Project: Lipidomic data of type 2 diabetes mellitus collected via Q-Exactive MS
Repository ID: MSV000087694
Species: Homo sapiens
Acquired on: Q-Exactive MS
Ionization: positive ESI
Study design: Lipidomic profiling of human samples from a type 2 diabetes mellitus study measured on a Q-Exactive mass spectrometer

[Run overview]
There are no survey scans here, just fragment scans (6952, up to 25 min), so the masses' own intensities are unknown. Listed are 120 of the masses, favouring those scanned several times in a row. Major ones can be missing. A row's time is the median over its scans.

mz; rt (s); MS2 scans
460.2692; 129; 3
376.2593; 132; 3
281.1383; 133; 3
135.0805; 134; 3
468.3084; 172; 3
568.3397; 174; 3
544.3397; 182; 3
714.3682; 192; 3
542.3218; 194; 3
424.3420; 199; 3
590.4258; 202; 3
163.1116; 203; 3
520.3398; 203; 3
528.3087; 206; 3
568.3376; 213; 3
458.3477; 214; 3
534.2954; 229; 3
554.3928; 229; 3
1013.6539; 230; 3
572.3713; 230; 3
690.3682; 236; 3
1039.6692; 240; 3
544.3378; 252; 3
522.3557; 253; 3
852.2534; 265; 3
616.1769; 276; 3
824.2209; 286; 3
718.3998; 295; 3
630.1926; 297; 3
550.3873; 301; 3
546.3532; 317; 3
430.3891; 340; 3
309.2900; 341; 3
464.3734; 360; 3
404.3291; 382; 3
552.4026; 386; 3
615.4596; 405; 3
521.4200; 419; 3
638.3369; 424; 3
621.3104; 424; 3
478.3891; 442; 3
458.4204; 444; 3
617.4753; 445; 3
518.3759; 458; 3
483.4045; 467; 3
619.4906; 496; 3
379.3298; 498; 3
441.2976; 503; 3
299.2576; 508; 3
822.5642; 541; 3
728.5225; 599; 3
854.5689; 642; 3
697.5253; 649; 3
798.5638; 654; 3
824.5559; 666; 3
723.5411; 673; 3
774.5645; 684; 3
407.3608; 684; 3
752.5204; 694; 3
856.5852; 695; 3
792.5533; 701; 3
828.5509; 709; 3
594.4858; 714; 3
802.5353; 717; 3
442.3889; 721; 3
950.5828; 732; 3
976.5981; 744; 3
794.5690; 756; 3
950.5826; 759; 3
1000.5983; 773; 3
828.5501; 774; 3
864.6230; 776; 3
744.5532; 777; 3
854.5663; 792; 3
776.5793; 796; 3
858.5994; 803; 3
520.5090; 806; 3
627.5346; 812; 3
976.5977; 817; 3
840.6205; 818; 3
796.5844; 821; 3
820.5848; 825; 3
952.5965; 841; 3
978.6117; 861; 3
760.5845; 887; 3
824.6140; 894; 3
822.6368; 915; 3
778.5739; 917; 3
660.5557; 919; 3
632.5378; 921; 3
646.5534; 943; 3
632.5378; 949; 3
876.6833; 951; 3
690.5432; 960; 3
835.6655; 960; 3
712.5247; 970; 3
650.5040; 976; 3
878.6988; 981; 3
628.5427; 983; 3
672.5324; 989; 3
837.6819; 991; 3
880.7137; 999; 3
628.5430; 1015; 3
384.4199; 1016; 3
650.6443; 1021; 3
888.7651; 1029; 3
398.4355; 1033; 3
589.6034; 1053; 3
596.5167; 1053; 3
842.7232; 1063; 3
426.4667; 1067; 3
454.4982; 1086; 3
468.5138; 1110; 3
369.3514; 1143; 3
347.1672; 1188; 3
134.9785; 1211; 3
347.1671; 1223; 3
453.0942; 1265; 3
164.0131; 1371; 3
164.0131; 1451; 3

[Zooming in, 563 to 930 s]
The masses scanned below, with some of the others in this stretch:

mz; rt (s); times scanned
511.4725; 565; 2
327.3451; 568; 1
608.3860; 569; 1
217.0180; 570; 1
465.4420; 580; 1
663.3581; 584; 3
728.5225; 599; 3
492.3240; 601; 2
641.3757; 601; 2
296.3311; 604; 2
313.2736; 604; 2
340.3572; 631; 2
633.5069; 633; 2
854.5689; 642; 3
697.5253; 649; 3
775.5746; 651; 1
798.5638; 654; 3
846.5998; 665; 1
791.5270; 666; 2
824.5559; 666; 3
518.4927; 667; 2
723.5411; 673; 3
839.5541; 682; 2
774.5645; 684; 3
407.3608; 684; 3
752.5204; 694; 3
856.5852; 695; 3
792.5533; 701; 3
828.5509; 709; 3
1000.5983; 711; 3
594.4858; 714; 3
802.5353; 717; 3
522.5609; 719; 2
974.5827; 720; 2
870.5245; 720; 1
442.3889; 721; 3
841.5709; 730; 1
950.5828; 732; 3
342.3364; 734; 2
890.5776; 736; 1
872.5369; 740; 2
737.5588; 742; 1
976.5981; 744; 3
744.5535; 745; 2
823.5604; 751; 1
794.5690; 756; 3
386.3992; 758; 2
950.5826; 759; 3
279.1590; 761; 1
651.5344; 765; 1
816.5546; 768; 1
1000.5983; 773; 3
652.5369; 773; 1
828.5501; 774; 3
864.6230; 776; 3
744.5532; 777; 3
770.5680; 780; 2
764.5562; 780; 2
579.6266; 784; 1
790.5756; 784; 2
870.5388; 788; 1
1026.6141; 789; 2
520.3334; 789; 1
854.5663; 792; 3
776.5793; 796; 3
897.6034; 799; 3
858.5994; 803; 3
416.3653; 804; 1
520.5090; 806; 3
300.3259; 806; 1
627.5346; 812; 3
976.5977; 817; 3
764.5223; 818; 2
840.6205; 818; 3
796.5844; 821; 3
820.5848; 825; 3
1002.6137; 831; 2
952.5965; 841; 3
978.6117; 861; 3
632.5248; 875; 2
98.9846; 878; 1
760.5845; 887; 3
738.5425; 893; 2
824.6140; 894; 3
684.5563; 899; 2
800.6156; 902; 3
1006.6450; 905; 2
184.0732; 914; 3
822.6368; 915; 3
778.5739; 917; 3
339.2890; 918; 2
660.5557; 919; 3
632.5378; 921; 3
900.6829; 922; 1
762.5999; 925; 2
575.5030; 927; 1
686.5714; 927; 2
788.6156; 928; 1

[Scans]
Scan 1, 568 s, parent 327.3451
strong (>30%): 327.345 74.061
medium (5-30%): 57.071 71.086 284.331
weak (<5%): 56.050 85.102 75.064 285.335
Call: Ion C21H44NO+, likely [M+H]+ of C21H43NO; structure open. What was isolated is the M+1 isotope of that ion. (p = 0.84)

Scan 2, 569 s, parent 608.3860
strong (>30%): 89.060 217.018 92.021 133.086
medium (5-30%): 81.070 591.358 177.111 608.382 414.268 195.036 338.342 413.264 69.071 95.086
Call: Likely HO-PEG13-OH, OCCOCCOCCOCCOCCOCCOCCOCCOCCOCCOCCOCCOCCO or a close isomer (C26H54O14, [M+NH4]+). (p = 0.80). Class: Organooxygen compounds.
Possible structures for C26H54O14 [M+NH4]+ (probability):
- HO-PEG13-OH, OCCOCCOCCOCCOCCOCCOCCOCCOCCOCCOCCOCCOCCO 43%
- not listed 57%

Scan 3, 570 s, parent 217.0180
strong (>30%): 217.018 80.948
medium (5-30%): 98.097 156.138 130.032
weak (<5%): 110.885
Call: Reads as inorganic or metal-containing ion. This scan alone may not settle the call. (p = 0.78)

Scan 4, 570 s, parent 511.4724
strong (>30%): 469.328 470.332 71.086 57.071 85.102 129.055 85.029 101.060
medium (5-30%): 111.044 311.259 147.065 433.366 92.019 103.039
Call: Assigned ions: 129.055 C6H9O3+, 85.102 C6H13+, 71.086 C5H11+, 57.071 C4H9+. The ion is C32H63O4+. (p = 0.99) Class: Fatty Acyls.

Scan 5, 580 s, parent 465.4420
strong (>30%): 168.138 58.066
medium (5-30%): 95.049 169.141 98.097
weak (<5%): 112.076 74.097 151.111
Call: By mass alone: 98.097 C6H12N+, 95.049 C6H7O+. No formula scored well. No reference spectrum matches.

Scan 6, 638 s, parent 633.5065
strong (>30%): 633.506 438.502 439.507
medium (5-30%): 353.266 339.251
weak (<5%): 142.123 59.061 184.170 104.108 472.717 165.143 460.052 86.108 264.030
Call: Ion formula probably C37H70NaO6+. Another ion of the same compound would help confirm this.

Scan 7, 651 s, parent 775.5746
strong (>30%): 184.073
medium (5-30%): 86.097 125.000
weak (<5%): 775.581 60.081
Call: Ion C45H80N2O6P+, likely [M+H]+ of C45H79N2O6P; structure open. (p = 0.87)

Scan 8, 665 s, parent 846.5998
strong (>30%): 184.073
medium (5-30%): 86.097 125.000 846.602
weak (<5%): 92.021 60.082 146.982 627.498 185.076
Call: Fragments: 184.073 C5H15NO4P+, 125.000 C2H6O4P+, 86.097 C5H12N+. Ion C49H85NO8P+, likely [M+H]+ of C49H84NO8P; structure open. (p = 0.82) Class: Glycerophospholipids.

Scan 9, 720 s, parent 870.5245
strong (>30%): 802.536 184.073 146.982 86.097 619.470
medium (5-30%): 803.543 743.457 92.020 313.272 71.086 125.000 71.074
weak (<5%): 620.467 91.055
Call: By mass alone: 86.097 C5H12N+, 71.086 C5H11+. No formula scored well. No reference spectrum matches.

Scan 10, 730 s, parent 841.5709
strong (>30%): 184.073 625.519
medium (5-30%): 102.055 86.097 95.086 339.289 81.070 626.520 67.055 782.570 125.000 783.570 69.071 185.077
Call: Ion formula probably C45H82N2O10P+. Another ion of the same compound would help confirm this. (p = 0.79)

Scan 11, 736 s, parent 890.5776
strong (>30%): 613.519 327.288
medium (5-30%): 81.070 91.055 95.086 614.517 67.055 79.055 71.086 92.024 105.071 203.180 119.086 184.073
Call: The ion is C46H85NO13P+.

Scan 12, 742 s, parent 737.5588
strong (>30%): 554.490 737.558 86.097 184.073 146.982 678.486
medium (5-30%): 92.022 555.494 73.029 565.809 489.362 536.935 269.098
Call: The ion is C40H79N2NaO6P+. (p = 0.99)

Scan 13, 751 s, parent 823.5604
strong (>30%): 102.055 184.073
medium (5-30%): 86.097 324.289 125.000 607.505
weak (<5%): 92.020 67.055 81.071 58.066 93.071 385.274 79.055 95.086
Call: By mass alone: 102.055 C4H8NO2+, 86.097 C5H12N+. No formula scored well. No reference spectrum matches.

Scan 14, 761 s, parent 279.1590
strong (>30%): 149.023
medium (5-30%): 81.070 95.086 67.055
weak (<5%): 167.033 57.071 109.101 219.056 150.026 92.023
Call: Fragment formulas: 149.023 C8H5O3+, 95.086 C7H11+, 81.070 C6H9+, 67.055 C5H7+. Tentatively Dibutyl phthalate, CCCCOC(=O)c1ccccc1C(=O)OCCCC or a related isomer (C16H22O4, [M+H]+). (p = 0.66) Class: Benzene and substituted derivatives.

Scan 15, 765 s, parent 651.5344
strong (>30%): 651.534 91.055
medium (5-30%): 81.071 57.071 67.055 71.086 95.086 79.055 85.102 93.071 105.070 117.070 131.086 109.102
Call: Ion formula probably C43H71O4+.

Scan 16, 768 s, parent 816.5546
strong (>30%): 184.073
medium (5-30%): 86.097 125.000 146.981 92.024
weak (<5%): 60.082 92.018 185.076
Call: By mass alone: 92.024 C4H2N3+, 86.097 C5H12N+. No formula scored well. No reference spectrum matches.

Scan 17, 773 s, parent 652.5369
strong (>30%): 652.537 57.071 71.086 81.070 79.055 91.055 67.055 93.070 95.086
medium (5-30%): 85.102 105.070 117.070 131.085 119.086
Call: By mass alone: 91.055 C7H7+, 81.070 C6H9+, 79.055 C6H7+, 71.086 C5H11+, 67.055 C5H7+. Commonly read as 91.055 (benzyl or tropylium), though other structures fit. No formula scored well. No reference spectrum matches.

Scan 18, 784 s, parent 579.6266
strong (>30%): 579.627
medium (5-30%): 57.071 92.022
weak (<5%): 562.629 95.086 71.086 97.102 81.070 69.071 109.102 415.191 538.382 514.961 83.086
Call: Ion formula probably C39H80NO+. What was isolated is the M+1 isotope of that ion. (p = 0.77)

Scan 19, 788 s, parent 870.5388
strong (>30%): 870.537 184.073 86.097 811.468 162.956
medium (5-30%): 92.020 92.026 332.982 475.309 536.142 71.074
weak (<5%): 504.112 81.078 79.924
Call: Neutral losses: C3H9N to 811.468. By mass alone: 86.097 C5H12N+. No formula scored well. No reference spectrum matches.

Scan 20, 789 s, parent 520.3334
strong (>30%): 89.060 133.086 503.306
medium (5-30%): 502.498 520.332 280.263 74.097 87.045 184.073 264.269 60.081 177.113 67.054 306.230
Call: Likely undecaethylene glycol, OCCOCCOCCOCCOCCOCCOCCOCCOCCOCCOCCO or a close isomer (C22H46O12, [M+NH4]+). (p = 0.70).
Possible structures for C22H46O12 [M+NH4]+ (probability):
- undecaethylene glycol, OCCOCCOCCOCCOCCOCCOCCOCCOCCOCCOCCO 29%
- not listed 71%

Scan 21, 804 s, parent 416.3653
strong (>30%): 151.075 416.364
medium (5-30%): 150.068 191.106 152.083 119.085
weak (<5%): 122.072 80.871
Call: By mass alone: 119.085 C9H11+. Tentative formulas, best first: C24H51NO2P+, score 0.17. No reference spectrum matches.

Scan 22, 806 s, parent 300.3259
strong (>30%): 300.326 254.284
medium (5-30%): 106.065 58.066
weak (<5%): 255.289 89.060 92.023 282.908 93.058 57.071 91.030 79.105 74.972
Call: Neutral losses: C2H6O to 254.284. The ion is C19H42NO+.

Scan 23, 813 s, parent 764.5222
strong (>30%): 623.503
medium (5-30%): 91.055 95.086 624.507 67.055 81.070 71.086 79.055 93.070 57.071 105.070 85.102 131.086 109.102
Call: The ion is C43H75NO8P+. (p = 1.00) Class: Glycerophospholipids.

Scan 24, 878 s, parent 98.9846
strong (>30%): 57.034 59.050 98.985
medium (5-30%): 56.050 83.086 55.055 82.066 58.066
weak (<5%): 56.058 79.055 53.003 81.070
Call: Ion formula probably H4O4P+. Possibly formed in the source. Some main peaks are unassigned, so the spectrum may be mixed.

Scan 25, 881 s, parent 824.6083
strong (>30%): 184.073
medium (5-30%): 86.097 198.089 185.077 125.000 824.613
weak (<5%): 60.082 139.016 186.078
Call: Ion formula probably C47H85NO8P+. What was isolated is the M+2 isotope of that ion. (p = 0.52)

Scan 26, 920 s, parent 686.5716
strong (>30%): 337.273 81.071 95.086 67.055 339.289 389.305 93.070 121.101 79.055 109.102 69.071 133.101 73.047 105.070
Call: [M+NH4]+ of DG 40:6, C43H72O5 (rule-based lipid annotation). Only the total of carbons and double bonds is known.

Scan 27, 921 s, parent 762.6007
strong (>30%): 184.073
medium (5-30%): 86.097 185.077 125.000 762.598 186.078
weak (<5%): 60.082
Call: PC 34:0, C42H84NO8P, [M+H]+; phosphatidylcholine by its class-specific fragments. Only the total of carbons and double bonds is known.

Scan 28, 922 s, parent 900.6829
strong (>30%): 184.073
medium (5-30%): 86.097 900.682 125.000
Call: Fragment formulas: 184.073 C5H15NO4P+, 125.000 C2H6O4P+, 86.097 C5H12N+. The ion is C54H95NO7P+. (p = 0.93)

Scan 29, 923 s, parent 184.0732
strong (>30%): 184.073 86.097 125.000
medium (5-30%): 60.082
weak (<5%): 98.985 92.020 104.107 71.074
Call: The ion is C5H15NO4P+. (p = 1.00)

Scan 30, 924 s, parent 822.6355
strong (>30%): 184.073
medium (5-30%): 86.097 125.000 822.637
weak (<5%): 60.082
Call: Peaks explained: 184.073 C5H15NO4P+, 125.000 C2H6O4P+, 86.097 C5H12N+. [M+H]+ of PC O-40:5, C48H88NO7P (rule-based lipid annotation).

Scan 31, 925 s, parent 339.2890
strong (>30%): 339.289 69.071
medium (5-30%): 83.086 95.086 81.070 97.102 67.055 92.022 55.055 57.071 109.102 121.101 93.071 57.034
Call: The ion is C21H39O3+. (p = 1.00) Class: Glycerolipids.

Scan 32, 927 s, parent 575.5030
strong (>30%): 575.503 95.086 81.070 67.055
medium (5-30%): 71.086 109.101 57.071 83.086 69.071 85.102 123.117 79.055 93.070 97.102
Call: Fragment formulas: 95.086 C7H11+, 81.070 C6H9+, 71.086 C5H11+, 67.055 C5H7+. The ion is C37H67O4+. (p = 1.00)

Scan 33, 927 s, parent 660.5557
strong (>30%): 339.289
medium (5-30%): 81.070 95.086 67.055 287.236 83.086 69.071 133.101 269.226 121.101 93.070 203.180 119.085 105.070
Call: Assigned product ions: 95.086 C7H11+, 81.070 C6H9+, 67.055 C5H7+. Level 3: DG 18:1_20:4 | C41H70O5 | [M+NH4]+.

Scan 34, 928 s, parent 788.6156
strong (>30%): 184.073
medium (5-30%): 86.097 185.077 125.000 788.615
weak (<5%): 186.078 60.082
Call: Fragments are those of a phosphatidylcholine. Mass fits PC 36:1, C44H86NO8P, as [M+H]+. Only the total of carbons and double bonds is known.

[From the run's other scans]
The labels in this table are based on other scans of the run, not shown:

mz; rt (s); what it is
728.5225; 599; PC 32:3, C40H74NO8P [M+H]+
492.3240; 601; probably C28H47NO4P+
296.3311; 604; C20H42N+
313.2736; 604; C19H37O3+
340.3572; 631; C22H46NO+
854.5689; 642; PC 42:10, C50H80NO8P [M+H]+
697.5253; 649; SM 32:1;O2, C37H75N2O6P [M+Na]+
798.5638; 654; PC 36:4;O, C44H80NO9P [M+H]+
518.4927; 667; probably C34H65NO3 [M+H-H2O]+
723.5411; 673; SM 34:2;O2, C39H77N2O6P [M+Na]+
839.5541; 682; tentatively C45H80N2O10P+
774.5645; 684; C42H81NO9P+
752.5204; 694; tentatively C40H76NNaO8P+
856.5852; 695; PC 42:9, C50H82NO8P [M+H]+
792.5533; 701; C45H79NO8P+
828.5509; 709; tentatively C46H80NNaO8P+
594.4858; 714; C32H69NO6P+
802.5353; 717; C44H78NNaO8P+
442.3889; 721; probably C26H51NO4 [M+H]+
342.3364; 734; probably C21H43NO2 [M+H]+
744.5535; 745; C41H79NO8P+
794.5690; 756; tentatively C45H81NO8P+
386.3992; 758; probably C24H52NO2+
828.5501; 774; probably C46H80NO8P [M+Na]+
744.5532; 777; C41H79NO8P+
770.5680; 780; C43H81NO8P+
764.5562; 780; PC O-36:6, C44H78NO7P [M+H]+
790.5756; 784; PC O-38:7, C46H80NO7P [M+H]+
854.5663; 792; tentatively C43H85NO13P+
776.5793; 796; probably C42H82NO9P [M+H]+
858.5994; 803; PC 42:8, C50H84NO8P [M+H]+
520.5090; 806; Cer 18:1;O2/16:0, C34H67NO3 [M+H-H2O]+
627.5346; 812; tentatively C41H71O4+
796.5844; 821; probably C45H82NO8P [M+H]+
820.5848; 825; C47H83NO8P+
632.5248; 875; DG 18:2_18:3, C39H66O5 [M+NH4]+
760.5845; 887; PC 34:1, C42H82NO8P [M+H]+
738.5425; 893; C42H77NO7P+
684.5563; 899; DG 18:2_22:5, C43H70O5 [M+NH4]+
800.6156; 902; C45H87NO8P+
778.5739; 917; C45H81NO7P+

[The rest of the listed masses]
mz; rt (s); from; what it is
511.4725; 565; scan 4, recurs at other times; C32H63O4+ (perhaps background, or a peak's tail)
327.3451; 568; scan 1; perhaps an isotope peak of C21H44NO+
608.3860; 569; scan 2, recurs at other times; likely HO-PEG13-OH or an isomer, C26H54O14 [M+NH4]+, usually a lab contaminant (perhaps background, or a peak's tail)
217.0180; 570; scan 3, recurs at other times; probably an inorganic or metal-containing ion (perhaps background, or a peak's tail)
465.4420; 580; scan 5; unlabelled
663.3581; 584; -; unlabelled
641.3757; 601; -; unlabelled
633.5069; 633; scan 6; tentatively C37H70NaO6+
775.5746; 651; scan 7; probably C45H79N2O6P [M+H]+
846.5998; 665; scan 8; probably C49H84NO8P [M+H]+
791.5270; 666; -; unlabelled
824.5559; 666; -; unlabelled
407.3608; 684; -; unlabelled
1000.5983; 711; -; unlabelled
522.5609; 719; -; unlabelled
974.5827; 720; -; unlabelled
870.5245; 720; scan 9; unlabelled
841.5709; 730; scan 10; tentatively C45H82N2O10P+
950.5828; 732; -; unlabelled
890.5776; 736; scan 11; probably C46H85NO13P+
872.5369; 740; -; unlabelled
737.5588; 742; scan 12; C40H79N2NaO6P+
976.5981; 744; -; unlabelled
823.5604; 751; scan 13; unlabelled
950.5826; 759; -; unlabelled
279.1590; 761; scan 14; tentatively Dibutyl phthalate or an isomer, C16H22O4 [M+H]+, usually a lab contaminant
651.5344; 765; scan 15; tentatively C43H71O4+
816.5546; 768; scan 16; unlabelled
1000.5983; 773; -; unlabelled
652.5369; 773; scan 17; unlabelled
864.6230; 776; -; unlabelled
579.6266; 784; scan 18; perhaps an isotope peak of C39H80NO+
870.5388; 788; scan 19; unlabelled
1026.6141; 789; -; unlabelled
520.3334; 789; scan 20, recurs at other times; likely undecaethylene glycol or an isomer, C22H46O12 [M+NH4]+, usually a lab contaminant (perhaps background, or a peak's tail)
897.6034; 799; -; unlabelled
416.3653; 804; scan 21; unlabelled
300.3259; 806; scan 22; probably C19H42NO+
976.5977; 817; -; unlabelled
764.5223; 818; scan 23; C43H75NO8P+
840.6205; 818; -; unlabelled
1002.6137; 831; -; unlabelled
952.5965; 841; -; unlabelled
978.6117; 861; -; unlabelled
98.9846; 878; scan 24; tentatively H4O4P+ (the spectrum may be mixed)
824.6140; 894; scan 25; perhaps an isotope peak of C47H85NO8P+
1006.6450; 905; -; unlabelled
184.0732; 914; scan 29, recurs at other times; C5H15NO4P+ (perhaps background, or a peak's tail)
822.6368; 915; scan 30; PC O-40:5, C48H88NO7P [M+H]+
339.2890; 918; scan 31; C21H39O3+
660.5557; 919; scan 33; DG 18:1_20:4, C41H70O5 [M+NH4]+
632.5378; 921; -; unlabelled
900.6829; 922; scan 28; C54H95NO7P+
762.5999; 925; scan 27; PC 34:0, C42H84NO8P [M+H]+
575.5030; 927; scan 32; C37H67O4+
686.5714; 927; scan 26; DG 40:6, C43H72O5 [M+NH4]+
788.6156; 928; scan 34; PC 36:1, C44H86NO8P [M+H]+